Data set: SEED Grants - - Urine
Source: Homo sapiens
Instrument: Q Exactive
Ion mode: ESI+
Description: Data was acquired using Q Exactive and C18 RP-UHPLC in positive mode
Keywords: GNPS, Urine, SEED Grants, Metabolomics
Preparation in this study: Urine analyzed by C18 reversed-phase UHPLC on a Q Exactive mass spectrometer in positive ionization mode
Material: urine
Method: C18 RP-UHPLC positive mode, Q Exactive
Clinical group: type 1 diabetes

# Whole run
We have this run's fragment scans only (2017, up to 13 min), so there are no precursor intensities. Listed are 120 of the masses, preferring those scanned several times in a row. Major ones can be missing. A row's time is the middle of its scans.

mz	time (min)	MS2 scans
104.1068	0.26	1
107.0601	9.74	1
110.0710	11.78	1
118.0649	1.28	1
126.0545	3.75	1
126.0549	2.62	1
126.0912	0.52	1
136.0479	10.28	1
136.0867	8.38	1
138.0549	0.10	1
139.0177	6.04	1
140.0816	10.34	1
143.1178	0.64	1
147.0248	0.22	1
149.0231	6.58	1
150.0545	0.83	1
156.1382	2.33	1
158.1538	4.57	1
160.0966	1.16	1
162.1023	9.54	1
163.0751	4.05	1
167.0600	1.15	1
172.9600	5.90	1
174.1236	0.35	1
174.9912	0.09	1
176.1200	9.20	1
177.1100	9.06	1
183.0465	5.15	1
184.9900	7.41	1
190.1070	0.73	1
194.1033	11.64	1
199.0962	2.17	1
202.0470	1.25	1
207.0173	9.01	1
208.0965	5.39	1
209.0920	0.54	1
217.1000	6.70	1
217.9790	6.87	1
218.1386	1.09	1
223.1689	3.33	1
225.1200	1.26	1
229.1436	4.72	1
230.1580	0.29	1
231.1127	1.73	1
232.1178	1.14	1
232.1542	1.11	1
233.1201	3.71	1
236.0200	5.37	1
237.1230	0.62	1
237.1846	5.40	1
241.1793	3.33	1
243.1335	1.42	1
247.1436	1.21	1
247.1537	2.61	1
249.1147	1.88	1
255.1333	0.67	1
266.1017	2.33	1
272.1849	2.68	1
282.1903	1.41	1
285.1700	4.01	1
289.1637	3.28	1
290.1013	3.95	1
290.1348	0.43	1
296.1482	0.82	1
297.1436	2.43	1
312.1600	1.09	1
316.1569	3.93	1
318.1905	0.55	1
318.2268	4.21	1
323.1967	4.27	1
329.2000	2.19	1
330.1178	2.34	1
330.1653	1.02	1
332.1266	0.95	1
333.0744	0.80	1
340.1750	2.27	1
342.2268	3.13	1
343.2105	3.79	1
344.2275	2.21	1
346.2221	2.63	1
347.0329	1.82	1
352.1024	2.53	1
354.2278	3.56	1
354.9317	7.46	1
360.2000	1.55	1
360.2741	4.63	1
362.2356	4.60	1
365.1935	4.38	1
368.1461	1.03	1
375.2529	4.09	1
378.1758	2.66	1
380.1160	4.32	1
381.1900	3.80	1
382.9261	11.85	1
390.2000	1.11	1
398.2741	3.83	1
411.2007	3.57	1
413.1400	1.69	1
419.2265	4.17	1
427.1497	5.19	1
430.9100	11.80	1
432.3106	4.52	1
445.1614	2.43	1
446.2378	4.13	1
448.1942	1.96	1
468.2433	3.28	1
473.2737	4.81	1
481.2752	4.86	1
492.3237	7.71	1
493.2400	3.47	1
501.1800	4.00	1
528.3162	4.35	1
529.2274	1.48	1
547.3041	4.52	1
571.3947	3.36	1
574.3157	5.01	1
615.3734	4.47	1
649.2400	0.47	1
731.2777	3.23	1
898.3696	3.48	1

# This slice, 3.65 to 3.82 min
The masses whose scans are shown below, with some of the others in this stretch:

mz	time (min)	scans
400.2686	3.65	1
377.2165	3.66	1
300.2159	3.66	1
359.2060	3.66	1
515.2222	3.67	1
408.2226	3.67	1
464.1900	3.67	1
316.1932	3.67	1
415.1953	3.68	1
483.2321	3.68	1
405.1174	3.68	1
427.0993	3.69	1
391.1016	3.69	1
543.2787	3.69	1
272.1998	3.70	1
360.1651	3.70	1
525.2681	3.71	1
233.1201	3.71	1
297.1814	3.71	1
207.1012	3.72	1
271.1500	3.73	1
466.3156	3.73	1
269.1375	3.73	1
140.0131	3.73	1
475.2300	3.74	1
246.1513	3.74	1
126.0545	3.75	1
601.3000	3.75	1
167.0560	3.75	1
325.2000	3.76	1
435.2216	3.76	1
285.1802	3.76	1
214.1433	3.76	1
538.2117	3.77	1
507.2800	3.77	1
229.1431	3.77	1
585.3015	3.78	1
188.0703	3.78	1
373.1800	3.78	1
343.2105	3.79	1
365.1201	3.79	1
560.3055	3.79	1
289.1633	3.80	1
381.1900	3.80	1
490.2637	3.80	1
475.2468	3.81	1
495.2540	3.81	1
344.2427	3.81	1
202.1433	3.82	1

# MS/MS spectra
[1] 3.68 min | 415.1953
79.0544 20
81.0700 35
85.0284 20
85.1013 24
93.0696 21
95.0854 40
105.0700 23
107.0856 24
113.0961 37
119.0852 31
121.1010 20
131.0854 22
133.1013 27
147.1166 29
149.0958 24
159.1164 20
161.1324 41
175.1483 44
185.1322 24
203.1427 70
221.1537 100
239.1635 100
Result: The ion is C20H31O9+.
Annotated peaks: 239.1635 C14H23O3+ | 221.1537 C14H21O2+ | 203.1427 C14H19O+ | 185.1322 C14H17+ | 175.1483 C13H19+ | 161.1324 C12H17+ | 159.1164 C12H15+ | 149.0958 C10H13O+ | 147.1166 C11H15+ | 133.1013 C10H13+ | 131.0854 C10H11+ | 121.1010 C9H13+ | 119.0852 C9H11+ | 113.0961 C7H13O+ | 107.0856 C8H11+ | 105.0700 C8H9+ | 95.0854 C7H11+ | 93.0696 C7H9+ | 85.1013 C6H13+ | 85.0284 C4H5O2+ | 81.0700 C6H9+ | 79.0544 C6H7+

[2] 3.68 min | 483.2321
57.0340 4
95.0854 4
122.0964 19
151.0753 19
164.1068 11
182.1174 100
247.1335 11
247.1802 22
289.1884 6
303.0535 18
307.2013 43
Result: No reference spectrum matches. Candidate ion formulas, none certain: C23H35N2O9+, score 0.37. Precursor loses C6H8O6 to 307.2013. Fragments with one fitting formula: 122.0964 C8H12N+.

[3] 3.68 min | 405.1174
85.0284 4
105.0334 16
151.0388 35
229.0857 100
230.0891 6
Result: Likely formula C20H20O9 ([M+H]+, ion C20H21O9+).
Structure candidates for C20H20O9 [M+H]+, most likely first: COc1ccc(C(=O)c2ccccc2)c(OC2OC(C(=O)O)C(O)C(O)C2O)c1 (in silico), p=0.20 | none of these, p=0.80
Annotated peaks: 229.0857 C14H13O3+ | 151.0388 C8H7O3+ | 105.0334 C7H5O+ | 85.0284 C4H5O2+

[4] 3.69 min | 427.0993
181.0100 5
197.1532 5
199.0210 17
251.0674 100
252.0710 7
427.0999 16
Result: Comes out with scan 3, and the two masses fit one molecule, C20H20O9, as [M+H]+ there and [M+Na]+ here. Tentatively Resveratrol-3-O-glucuronide, O=C(O)C1OC(Oc2cc(O)cc(C=Cc3ccc(O)cc3)c2)C(O)C(O)C1O or a related isomer (C20H20O9, [M+Na]+).
Annotated peaks: 427.0999 precursor | 251.0674 C14H12NaO3+ | 199.0210 C6H8NaO6+ | 181.0100 C6H6NaO5+

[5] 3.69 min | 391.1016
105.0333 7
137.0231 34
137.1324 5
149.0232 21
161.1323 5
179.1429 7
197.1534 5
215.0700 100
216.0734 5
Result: Likely formula C19H18O9 ([M+H]+, ion C19H19O9+). Class: Organooxygen compounds.
Annotated peaks: 215.0700 C13H11O3+ | 149.0232 C8H5O3+ | 137.0231 C7H5O3+ | 105.0333 C7H5O+

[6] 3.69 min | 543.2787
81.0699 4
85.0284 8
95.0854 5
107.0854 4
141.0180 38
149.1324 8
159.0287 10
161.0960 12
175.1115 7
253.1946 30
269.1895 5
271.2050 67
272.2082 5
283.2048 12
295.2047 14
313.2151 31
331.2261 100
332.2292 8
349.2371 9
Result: Likely formula C27H42O11 ([M+H]+, ion C27H43O11+). Class: Steroids and steroid derivatives.
Structure candidates for C27H42O11 [M+H]+, most likely first: CC12CCC(OC3OC(C(=O)O)C(O)C(O)C3O)CC1CCC1C2C(=O)CC2(C)C1CCC2(O)C(O)CO, p=0.16 | Cortolone-3-glucuronide, CC12CC(OC3OC(C(=O)O)C(O)C(O)C3O)CCC1CCC1C2C(=O)CC2(C)C1CCC2(O)C(O)CO, p=0.07 | CC12CCC(O)CC1CCC1C2C(O)CC2(C)C1CCC2(O)C(=O)COC1OC(C(=O)O)C(O)C(O)C1O, p=0.04 | none of these, p=0.73
Annotated peaks: 349.2371 C21H33O4+ | 331.2261 C21H31O3+ | 313.2151 C21H29O2+ | 295.2047 C21H27O+ | 283.2048 C20H27O+ | 271.2050 C19H27O+ | 269.1895 C19H25O+ | 253.1946 C19H25+ | 175.1115 C12H15O+ | 161.0960 C11H13O+ | 159.0287 C6H7O5+ | 149.1324 C11H17+ | 141.0180 C6H5O4+ | 107.0854 C8H11+ | 95.0854 C7H11+ | 85.0284 C4H5O2+ | 81.0699 C6H9+

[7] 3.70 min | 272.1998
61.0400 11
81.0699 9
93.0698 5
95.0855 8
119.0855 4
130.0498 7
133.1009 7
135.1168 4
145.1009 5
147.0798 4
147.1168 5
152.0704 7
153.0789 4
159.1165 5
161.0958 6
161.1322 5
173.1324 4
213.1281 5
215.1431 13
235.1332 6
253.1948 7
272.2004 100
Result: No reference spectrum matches. Formula: undetermined. Fragments with one fitting formula: 173.1324 C13H17+, 161.1322 C12H17+, 159.1165 C12H15+, 147.1168 C11H15+, 145.1009 C11H13+, 135.1168 C10H15+, 133.1009 C10H13+, 119.0855 C9H11+, 95.0855 C7H11+, 93.0698 C7H9+, 81.0699 C6H9+.

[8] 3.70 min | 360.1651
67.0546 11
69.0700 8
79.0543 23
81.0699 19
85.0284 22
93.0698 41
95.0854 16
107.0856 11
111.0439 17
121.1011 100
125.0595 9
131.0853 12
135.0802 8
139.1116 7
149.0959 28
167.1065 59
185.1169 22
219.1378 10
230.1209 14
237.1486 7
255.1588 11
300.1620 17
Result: Likely formula C16H22O8 ([M+NH4]+, ion C16H26NO8+).
Annotated peaks: 255.1588 C14H23O4+ | 237.1486 C14H21O3+ | 219.1378 C14H19O2+ | 185.1169 C10H17O3+ | 167.1065 C10H15O2+ | 149.0959 C10H13O+ | 139.1116 C9H15O+ | 135.0802 C9H11O+ | 131.0853 C10H11+ | 125.0595 C7H9O2+ | 121.1011 C9H13+ | 111.0439 C6H7O2+ | 107.0856 C8H11+ | 95.0854 C7H11+ | 93.0698 C7H9+ | 85.0284 C4H5O2+ | 81.0699 C6H9+ | 79.0543 C6H7+ | 69.0700 C5H9+ | 67.0546 C5H7+

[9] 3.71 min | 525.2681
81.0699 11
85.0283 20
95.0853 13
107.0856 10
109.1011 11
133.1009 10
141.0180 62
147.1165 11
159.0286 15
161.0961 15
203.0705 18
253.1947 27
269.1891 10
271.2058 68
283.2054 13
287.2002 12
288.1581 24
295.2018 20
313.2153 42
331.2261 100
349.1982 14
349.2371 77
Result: Comes out with scan 6, and together they fit one molecule, C27H42O11, as [M+H]+ there and [M+H-H2O]+ here. Without that clue: Tentatively CC12CC(=O)C3C(CCC4CC(O)CCC43C)C1CCC2C(=O)COC1OC(C(=O)O)C(O)C(O)C1O or a related isomer (C27H40O10, [M+H]+). Class: Steroids and steroid derivatives.
Structure candidates for C27H40O10 [M+H]+, most likely first: CC12CC(=O)C3C(CCC4CC(O)CCC43C)C1CCC2C(=O)COC1OC(C(=O)O)C(O)C(O)C1O, p=0.28 | none of these, p=0.72
Annotated peaks: 349.2371 C21H33O4+ | 331.2261 C21H31O3+ | 313.2153 C21H29O2+ | 287.2002 C19H27O2+ | 283.2054 C20H27O+ | 271.2058 C19H27O+ | 269.1891 C19H25O+ | 253.1947 C19H25+ | 203.0705 C12H11O3+ | 161.0961 C11H13O+ | 159.0286 C6H7O5+ | 147.1165 C11H15+ | 141.0180 C6H5O4+ | 133.1009 C10H13+ | 109.1011 C8H13+ | 107.0856 C8H11+ | 95.0853 C7H11+ | 85.0283 C4H5O2+ | 81.0699 C6H9+

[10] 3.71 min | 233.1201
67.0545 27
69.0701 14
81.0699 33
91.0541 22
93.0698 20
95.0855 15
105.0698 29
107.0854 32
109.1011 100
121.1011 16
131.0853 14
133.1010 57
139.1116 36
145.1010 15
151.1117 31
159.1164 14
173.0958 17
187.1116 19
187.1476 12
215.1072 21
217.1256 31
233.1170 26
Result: Best ion formula, uncertain: C11H21O3S+. The call may need more than this one scan.
Annotated peaks: 151.1117 C10H15O+ | 145.1010 C11H13+ | 139.1116 C9H15O+ (loss of C2H6O2S) | 133.1010 C10H13+ | 131.0853 C10H11+ | 121.1011 C9H13+ | 109.1011 C8H13+ | 107.0854 C8H11+ | 105.0698 C8H9+ | 95.0855 C7H11+ | 93.0698 C7H9+ | 91.0541 C7H7+ | 81.0699 C6H9+ | 69.0701 C5H9+ | 67.0545 C5H7+

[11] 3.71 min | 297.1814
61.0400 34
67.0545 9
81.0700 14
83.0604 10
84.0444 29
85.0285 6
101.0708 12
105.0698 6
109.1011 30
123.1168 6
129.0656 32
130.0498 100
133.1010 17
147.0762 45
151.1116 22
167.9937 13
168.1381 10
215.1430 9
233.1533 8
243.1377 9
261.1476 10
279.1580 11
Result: Likely formula C15H24N2O4 ([M+H]+, ion C15H25N2O4+). Class: Carboxylic acids and derivatives.
Annotated peaks: 168.1381 C10H18NO+ | 151.1116 C10H15O+ | 147.0762 C5H11N2O3+ | 133.1010 C10H13+ | 130.0498 C5H8NO3+ | 129.0656 C5H9N2O2+ | 123.1168 C9H15+ | 109.1011 C8H13+ | 105.0698 C8H9+ | 101.0708 C4H9N2O+ | 85.0285 C4H5O2+ | 84.0444 C4H6NO+ | 83.0604 C4H7N2+ | 81.0700 C6H9+ | 67.0545 C5H7+

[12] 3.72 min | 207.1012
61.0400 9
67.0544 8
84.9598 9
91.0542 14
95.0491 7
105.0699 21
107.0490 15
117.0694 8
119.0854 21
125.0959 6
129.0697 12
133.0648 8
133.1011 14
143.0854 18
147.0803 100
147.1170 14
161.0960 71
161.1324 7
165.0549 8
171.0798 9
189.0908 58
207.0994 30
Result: The ion is C12H15O3+.
Annotated peaks: 207.0994 precursor | 189.0908 C12H13O2+ (loss of H2O) | 171.0798 C12H11O+ (loss of 2 H2O) | 165.0549 C9H9O3+ (loss of C3H6) | 161.0960 C11H13O+ (loss of CH2O2) | 147.0803 C10H11O+ (loss of C2H4O2) | 143.0854 C11H11+ (loss of CH2O2 + H2O) | 133.1011 C10H13+ (loss of C2H2O3) | 133.0648 C9H9O+ (loss of C3H6O2) | 129.0697 C10H9+ (loss of C2H6O3) | 125.0959 C8H13O+ (loss of C4H2O2) | 119.0854 C9H11+ (loss of C3H4O3) | 117.0694 C9H9+ (loss of C3H6O3) | 107.0490 C7H7O+ | 105.0699 C8H9+ | 95.0491 C6H7O+ | 91.0542 C7H7+ | 67.0544 C5H7+

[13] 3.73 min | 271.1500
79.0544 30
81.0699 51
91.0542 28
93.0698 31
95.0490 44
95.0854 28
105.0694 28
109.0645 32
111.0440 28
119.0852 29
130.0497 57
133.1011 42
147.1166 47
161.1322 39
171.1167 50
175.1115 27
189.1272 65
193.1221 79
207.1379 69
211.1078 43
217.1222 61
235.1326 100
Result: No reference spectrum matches. Formula: undetermined. Fragments with one fitting formula: 171.1167 C13H15+, 161.1322 C12H17+, 147.1166 C11H15+, 133.1011 C10H13+, 119.0852 C9H11+, 105.0694 C8H9+, 95.0854 C7H11+, 93.0698 C7H9+, 91.0542 C7H7+, 81.0699 C6H9+, 79.0544 C6H7+.

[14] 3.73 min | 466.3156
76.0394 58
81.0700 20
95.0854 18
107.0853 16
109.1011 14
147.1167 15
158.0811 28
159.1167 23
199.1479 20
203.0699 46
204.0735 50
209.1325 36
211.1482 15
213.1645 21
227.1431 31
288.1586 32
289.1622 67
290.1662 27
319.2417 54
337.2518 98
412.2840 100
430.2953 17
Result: Tentatively glycocholic acid, CC(CCC(=O)NCC(=O)O)C1CCC2C3C(O)CC4CC(O)CCC4(C)C3CC(O)C12C (C26H43NO6, [M+H]+). Class: Steroids and steroid derivatives.
Structure candidates for C26H43NO6 [M+H]+, most likely first: glycocholic acid, CC(CCC(=O)NCC(=O)O)C1CCC2C3C(O)CC4CC(O)CCC4(C)C3CC(O)C12C, p=0.53 | CC(CCC(=O)NCC(=O)O)C1CCC2C3(O)CCC4CC(O)CCC4(C)C3CC(O)C12C, p=0.07 | glycohyocholic acid, CC(CCC(=O)NCC(=O)O)C1CCC2C3C(O)C(O)C4CC(O)CCC4(C)C3CCC12C, p=0.06 | none of these, p=0.34
Annotated peaks: 430.2953 C26H40NO4+ (loss of 2 H2O) | 412.2840 C26H38NO3+ (loss of 3 H2O) | 337.2518 C24H33O+ | 319.2417 C24H31+ | 227.1431 C16H19O+ | 213.1645 C16H21+ | 211.1482 C16H19+ | 209.1325 C16H17+ | 203.0699 C12H11O3+ | 199.1479 C15H19+ | 159.1167 C12H15+ | 158.0811 C7H12NO3+ | 147.1167 C11H15+ | 109.1011 C8H13+ | 107.0853 C8H11+ | 95.0854 C7H11+ | 81.0700 C6H9+ | 76.0394 C2H6NO2+

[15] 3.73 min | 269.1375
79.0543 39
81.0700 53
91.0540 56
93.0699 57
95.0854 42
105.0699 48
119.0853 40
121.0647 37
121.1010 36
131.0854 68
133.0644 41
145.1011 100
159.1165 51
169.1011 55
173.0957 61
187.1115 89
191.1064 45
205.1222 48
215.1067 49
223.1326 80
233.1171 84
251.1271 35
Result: The ion is C14H21O5+.
Annotated peaks: 251.1271 C14H19O4+ (loss of H2O) | 233.1171 C14H17O3+ (loss of 2 H2O) | 223.1326 C13H19O3+ (loss of CH2O2) | 215.1067 C14H15O2+ (loss of 3 H2O) | 205.1222 C13H17O2+ (loss of CH2O2 + H2O) | 191.1064 C12H15O2+ (loss of C2H6O3) | 187.1115 C13H15O+ | 173.0957 C12H13O+ | 169.1011 C13H13+ | 159.1165 C12H15+ | 145.1011 C11H13+ | 133.0644 C9H9O+ | 131.0854 C10H11+ | 121.1010 C9H13+ | 121.0647 C8H9O+ | 119.0853 C9H11+ | 105.0699 C8H9+ | 95.0854 C7H11+ | 93.0699 C7H9+ | 91.0540 C7H7+ | 81.0700 C6H9+ | 79.0543 C6H7+

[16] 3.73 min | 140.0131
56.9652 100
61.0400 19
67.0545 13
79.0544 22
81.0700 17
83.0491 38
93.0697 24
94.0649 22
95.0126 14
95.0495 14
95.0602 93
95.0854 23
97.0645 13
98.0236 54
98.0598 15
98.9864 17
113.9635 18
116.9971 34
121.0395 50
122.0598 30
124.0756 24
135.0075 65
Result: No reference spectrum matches. Formula: undetermined.

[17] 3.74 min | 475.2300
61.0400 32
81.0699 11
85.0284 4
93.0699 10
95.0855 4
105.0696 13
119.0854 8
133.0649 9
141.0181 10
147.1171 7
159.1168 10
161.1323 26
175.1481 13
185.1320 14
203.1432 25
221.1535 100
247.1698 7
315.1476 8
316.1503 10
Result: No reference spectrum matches. Formula: undetermined. Fragments with one fitting formula: 161.1323 C12H17+, 159.1168 C12H15+, 147.1171 C11H15+, 119.0854 C9H11+, 105.0696 C8H9+, 93.0699 C7H9+, 81.0699 C6H9+.

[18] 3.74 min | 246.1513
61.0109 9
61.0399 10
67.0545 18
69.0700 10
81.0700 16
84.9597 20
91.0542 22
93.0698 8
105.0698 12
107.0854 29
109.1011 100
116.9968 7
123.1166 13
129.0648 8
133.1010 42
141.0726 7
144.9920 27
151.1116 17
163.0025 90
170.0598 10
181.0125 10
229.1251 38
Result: Likely formula C12H20O2S ([M+NH4]+, ion C12H24NO2S+).
Annotated peaks: 229.1251 C12H21O2S+ (loss of NH3) | 151.1116 C10H15O+ | 141.0726 C8H13S+ | 133.1010 C10H13+ | 123.1166 C9H15+ | 109.1011 C8H13+ | 107.0854 C8H11+ | 105.0698 C8H9+ | 93.0698 C7H9+ | 91.0542 C7H7+ | 81.0700 C6H9+ | 69.0700 C5H9+ | 67.0545 C5H7+ | 61.0109 C2H5S+

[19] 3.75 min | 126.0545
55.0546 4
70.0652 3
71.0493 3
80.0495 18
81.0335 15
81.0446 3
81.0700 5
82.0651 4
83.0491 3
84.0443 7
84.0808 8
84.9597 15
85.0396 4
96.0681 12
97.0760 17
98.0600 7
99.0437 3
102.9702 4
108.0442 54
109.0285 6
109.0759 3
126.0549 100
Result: Likely formula C6H7NO2 ([M+H]+, ion C6H8NO2+).
Structure candidates for C6H7NO2 [M+H]+, most likely first: 4-aminobenzene-1,3-diol, Nc1ccc(O)cc1O, p=0.14 | 4-Aminocatechol, Nc1ccc(O)c(O)c1, p=0.12 | 3-aminobenzene-1,2-diol, Nc1cccc(O)c1O, p=0.07 | 2-aminobenzene-1,3-diol, Nc1c(O)cccc1O, p=0.05 | aminohydroquinone, Nc1cc(O)ccc1O, p=0.04 | none of these, p=0.58
Annotated peaks: 126.0549 precursor | 109.0285 C6H5O2+ (loss of NH3) | 108.0442 C6H6NO+ (loss of H2O) | 99.0437 C5H7O2+ (loss of HCN) | 98.0600 C5H8NO+ (loss of CO) | 84.0443 C4H6NO+ (loss of C2H2O) | 83.0491 C5H7O+ (loss of HNCO) | 82.0651 C5H8N+ (loss of CO2) | 81.0335 C5H5O+ (loss of CH3NO) | 80.0495 C5H6N+ (loss of CH2O2) | 71.0493 C4H7O+ (loss of C2HNO) | 70.0652 C4H8N+ (loss of C2O2) | 55.0546 C4H7+ (loss of C2HNO2)

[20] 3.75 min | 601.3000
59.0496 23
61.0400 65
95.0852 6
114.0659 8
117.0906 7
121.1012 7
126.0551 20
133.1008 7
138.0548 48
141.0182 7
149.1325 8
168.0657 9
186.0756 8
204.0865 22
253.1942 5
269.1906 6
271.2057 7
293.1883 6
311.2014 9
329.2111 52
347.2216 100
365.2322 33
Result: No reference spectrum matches. Formula: undetermined. Fragments with one fitting formula: 168.0657 C8H10NO3+, 149.1325 C11H17+, 133.1008 C10H13+, 126.0551 C6H8NO2+, 121.1012 C9H13+, 114.0659 C4H8N3O+, 95.0852 C7H11+, 59.0496 C3H7O+.

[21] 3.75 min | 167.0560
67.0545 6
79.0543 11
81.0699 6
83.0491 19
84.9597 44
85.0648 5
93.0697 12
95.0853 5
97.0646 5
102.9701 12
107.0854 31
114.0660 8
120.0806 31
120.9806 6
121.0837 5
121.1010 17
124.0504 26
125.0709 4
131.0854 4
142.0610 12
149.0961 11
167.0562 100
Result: Likely formula C6H6N4O2 ([M+H]+, ion C6H7N4O2+). Some main peaks are unassigned, so the spectrum may be mixed.

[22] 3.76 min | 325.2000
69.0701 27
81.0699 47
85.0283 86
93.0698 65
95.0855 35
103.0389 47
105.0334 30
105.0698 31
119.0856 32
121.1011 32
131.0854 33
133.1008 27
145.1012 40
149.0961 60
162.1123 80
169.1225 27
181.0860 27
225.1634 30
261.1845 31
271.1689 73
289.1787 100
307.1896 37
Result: The ion is C18H29O5+.
Annotated peaks: 307.1896 C18H27O4+ (loss of H2O) | 289.1787 C18H25O3+ (loss of 2 H2O) | 271.1689 C18H23O2+ (loss of 3 H2O) | 261.1845 C17H25O2+ (loss of CH2O2 + H2O) | 225.1634 C17H21+ | 181.0860 C10H13O3+ | 169.1225 C10H17O2+ | 149.0961 C10H13O+ | 145.1012 C11H13+ | 133.1008 C10H13+ | 131.0854 C10H11+ | 121.1011 C9H13+ | 119.0856 C9H11+ | 105.0698 C8H9+ | 105.0334 C7H5O+ | 103.0389 C4H7O3+ | 95.0855 C7H11+ | 93.0698 C7H9+ | 85.0283 C4H5O2+ | 81.0699 C6H9+ | 69.0701 C5H9+

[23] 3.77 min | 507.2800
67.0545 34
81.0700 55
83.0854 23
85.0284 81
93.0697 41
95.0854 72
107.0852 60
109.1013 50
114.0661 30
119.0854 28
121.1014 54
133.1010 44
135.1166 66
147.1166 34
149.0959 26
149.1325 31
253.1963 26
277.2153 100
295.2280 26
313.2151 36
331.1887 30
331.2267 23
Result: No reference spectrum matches. Candidate ion formulas, none certain: C25H39N4O7+, score 0.10. Fragments with one fitting formula: 149.1325 C11H17+, 149.0959 C10H13O+, 147.1166 C11H15+, 135.1166 C10H15+, 133.1010 C10H13+, 121.1014 C9H13+, 119.0854 C9H11+, 114.0661 C4H8N3O+, 109.1013 C8H13+, 107.0852 C8H11+, 95.0854 C7H11+, 93.0697 C7H9+, 85.0284 C4H5O2+, 83.0854 C6H11+, 81.0700 C6H9+, 67.0545 C5H7+.

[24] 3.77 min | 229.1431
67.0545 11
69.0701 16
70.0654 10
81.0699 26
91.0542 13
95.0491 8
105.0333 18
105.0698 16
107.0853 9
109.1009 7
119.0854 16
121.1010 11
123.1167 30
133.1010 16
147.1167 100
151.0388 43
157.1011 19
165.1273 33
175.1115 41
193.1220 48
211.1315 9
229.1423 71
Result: Likely the lipid FA 12:2;O2 (C12H20O4, [M+H]+).
Annotated peaks: 229.1423 precursor | 193.1220 C12H17O2+ (loss of 2 H2O) | 175.1115 C12H15O+ (loss of 3 H2O) | 165.1273 C11H17O+ (loss of CH2O2 + H2O) | 157.1011 C12H13+ | 147.1167 C11H15+ | 133.1010 C10H13+ | 123.1167 C9H15+ | 121.1010 C9H13+ | 119.0854 C9H11+ | 109.1009 C8H13+ | 107.0853 C8H11+ | 105.0698 C8H9+ | 105.0333 C7H5O+ | 95.0491 C6H7O+ | 91.0542 C7H7+ | 81.0699 C6H9+ | 69.0701 C5H9+ | 67.0545 C5H7+

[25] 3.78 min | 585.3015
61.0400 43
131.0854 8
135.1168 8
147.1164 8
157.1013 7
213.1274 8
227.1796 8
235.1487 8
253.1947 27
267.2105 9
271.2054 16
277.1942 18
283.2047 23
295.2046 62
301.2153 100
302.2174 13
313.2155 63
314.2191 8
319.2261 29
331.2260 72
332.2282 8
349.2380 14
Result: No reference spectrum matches. Candidate ion formulas, none certain: C28H45N2O11+, score 0.27. Fragments with one fitting formula: 157.1013 C12H13+, 147.1164 C11H15+, 135.1168 C10H15+, 131.0854 C10H11+.

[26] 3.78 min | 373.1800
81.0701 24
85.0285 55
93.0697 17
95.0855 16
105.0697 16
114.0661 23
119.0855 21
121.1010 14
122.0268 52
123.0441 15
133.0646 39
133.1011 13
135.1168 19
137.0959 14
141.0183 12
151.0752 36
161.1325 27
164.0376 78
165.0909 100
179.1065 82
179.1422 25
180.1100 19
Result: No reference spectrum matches. Formula: undetermined. Fragments with one fitting formula: 161.1325 C12H17+, 135.1168 C10H15+, 133.1011 C10H13+, 123.0441 C7H7O2+, 121.1010 C9H13+, 119.0855 C9H11+, 114.0661 C4H8N3O+, 105.0697 C8H9+, 95.0855 C7H11+, 93.0697 C7H9+, 85.0285 C4H5O2+, 81.0701 C6H9+.

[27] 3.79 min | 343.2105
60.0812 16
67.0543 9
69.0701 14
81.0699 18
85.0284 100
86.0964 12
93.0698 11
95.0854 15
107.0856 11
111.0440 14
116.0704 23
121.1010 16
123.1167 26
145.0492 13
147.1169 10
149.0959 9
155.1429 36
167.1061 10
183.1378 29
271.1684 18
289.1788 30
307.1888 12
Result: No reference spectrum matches. Formula: undetermined. Precursor loses 2 H2O to 307.1888, 3 H2O to 289.1788. Fragments with one fitting formula: 155.1429 C10H19O+, 147.1169 C11H15+, 123.1167 C9H15+, 121.1010 C9H13+, 116.0704 C5H10NO2+, 111.0440 C6H7O2+, 107.0856 C8H11+, 95.0854 C7H11+, 93.0698 C7H9+, 86.0964 C5H12N+, 85.0284 C4H5O2+, 81.0699 C6H9+, 69.0701 C5H9+, 67.0543 C5H7+, 60.0812 C3H10N+.

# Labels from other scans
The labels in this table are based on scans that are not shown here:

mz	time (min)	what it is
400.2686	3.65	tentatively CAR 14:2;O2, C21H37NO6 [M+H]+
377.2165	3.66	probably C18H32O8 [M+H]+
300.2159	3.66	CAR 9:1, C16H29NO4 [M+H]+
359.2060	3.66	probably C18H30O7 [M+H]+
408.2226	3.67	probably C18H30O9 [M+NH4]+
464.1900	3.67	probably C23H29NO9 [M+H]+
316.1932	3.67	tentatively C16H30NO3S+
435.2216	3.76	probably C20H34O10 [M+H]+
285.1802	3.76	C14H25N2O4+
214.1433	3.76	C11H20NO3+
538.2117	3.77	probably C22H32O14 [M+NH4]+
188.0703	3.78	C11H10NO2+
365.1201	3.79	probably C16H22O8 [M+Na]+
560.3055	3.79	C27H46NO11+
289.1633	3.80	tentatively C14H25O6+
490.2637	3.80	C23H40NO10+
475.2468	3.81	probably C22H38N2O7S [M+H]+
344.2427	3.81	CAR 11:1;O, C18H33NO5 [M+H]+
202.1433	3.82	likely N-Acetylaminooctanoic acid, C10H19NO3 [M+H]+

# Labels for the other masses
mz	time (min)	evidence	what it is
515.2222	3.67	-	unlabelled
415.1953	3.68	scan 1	C20H31O9+
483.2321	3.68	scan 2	unlabelled
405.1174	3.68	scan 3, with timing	probably [M+H]+ of the molecule that gives 427.0993 (tentatively Resveratrol-3-O-glucuronide or an isomer)
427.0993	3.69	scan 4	tentatively Resveratrol-3-O-glucuronide or an isomer, C20H20O9 [M+Na]+
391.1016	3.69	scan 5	probably C19H18O9 [M+H]+
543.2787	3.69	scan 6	probably C27H42O11 [M+H]+
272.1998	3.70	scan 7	unlabelled
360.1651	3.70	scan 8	probably C16H22O8 [M+NH4]+
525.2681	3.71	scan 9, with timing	tentatively CC12CC(=O)C3C(CCC4CC(O)CCC43C)C1CCC2C(=O)COC1OC(C(=O)O)C(O)C(O)C1O or an isomer, C27H40O10 [M+H]+, though it may just be [M+H-H2O]+ of the molecule that gives 543.2787 (C27H42O11)
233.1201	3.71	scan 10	tentatively C11H21O3S+
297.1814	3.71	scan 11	probably C15H24N2O4 [M+H]+
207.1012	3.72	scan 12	C12H15O3+
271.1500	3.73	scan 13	unlabelled
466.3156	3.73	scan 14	tentatively glycocholic acid, C26H43NO6 [M+H]+
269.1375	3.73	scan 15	C14H21O5+
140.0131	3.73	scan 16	unlabelled
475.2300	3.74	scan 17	unlabelled
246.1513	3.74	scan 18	probably C12H20O2S [M+NH4]+
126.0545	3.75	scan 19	probably C6H7NO2 [M+H]+
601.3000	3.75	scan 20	unlabelled
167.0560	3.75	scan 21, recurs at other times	probably C6H6N4O2 [M+H]+ (the spectrum may be mixed) (perhaps background, or a peak's tail)
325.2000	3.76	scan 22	C18H29O5+
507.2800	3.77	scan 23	unlabelled
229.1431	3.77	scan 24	likely FA 12:2;O2, C12H20O4 [M+H]+
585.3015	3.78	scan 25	unlabelled
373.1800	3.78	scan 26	unlabelled
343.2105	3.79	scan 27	unlabelled
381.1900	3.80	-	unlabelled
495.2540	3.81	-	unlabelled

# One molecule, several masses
- At 3.69 min, 2 masses probably come from one molecule, tentatively Resveratrol-3-O-glucuronide or an isomer (C20H20O9): 427.0993 [M+Na]+ and 405.1174 [M+H]+.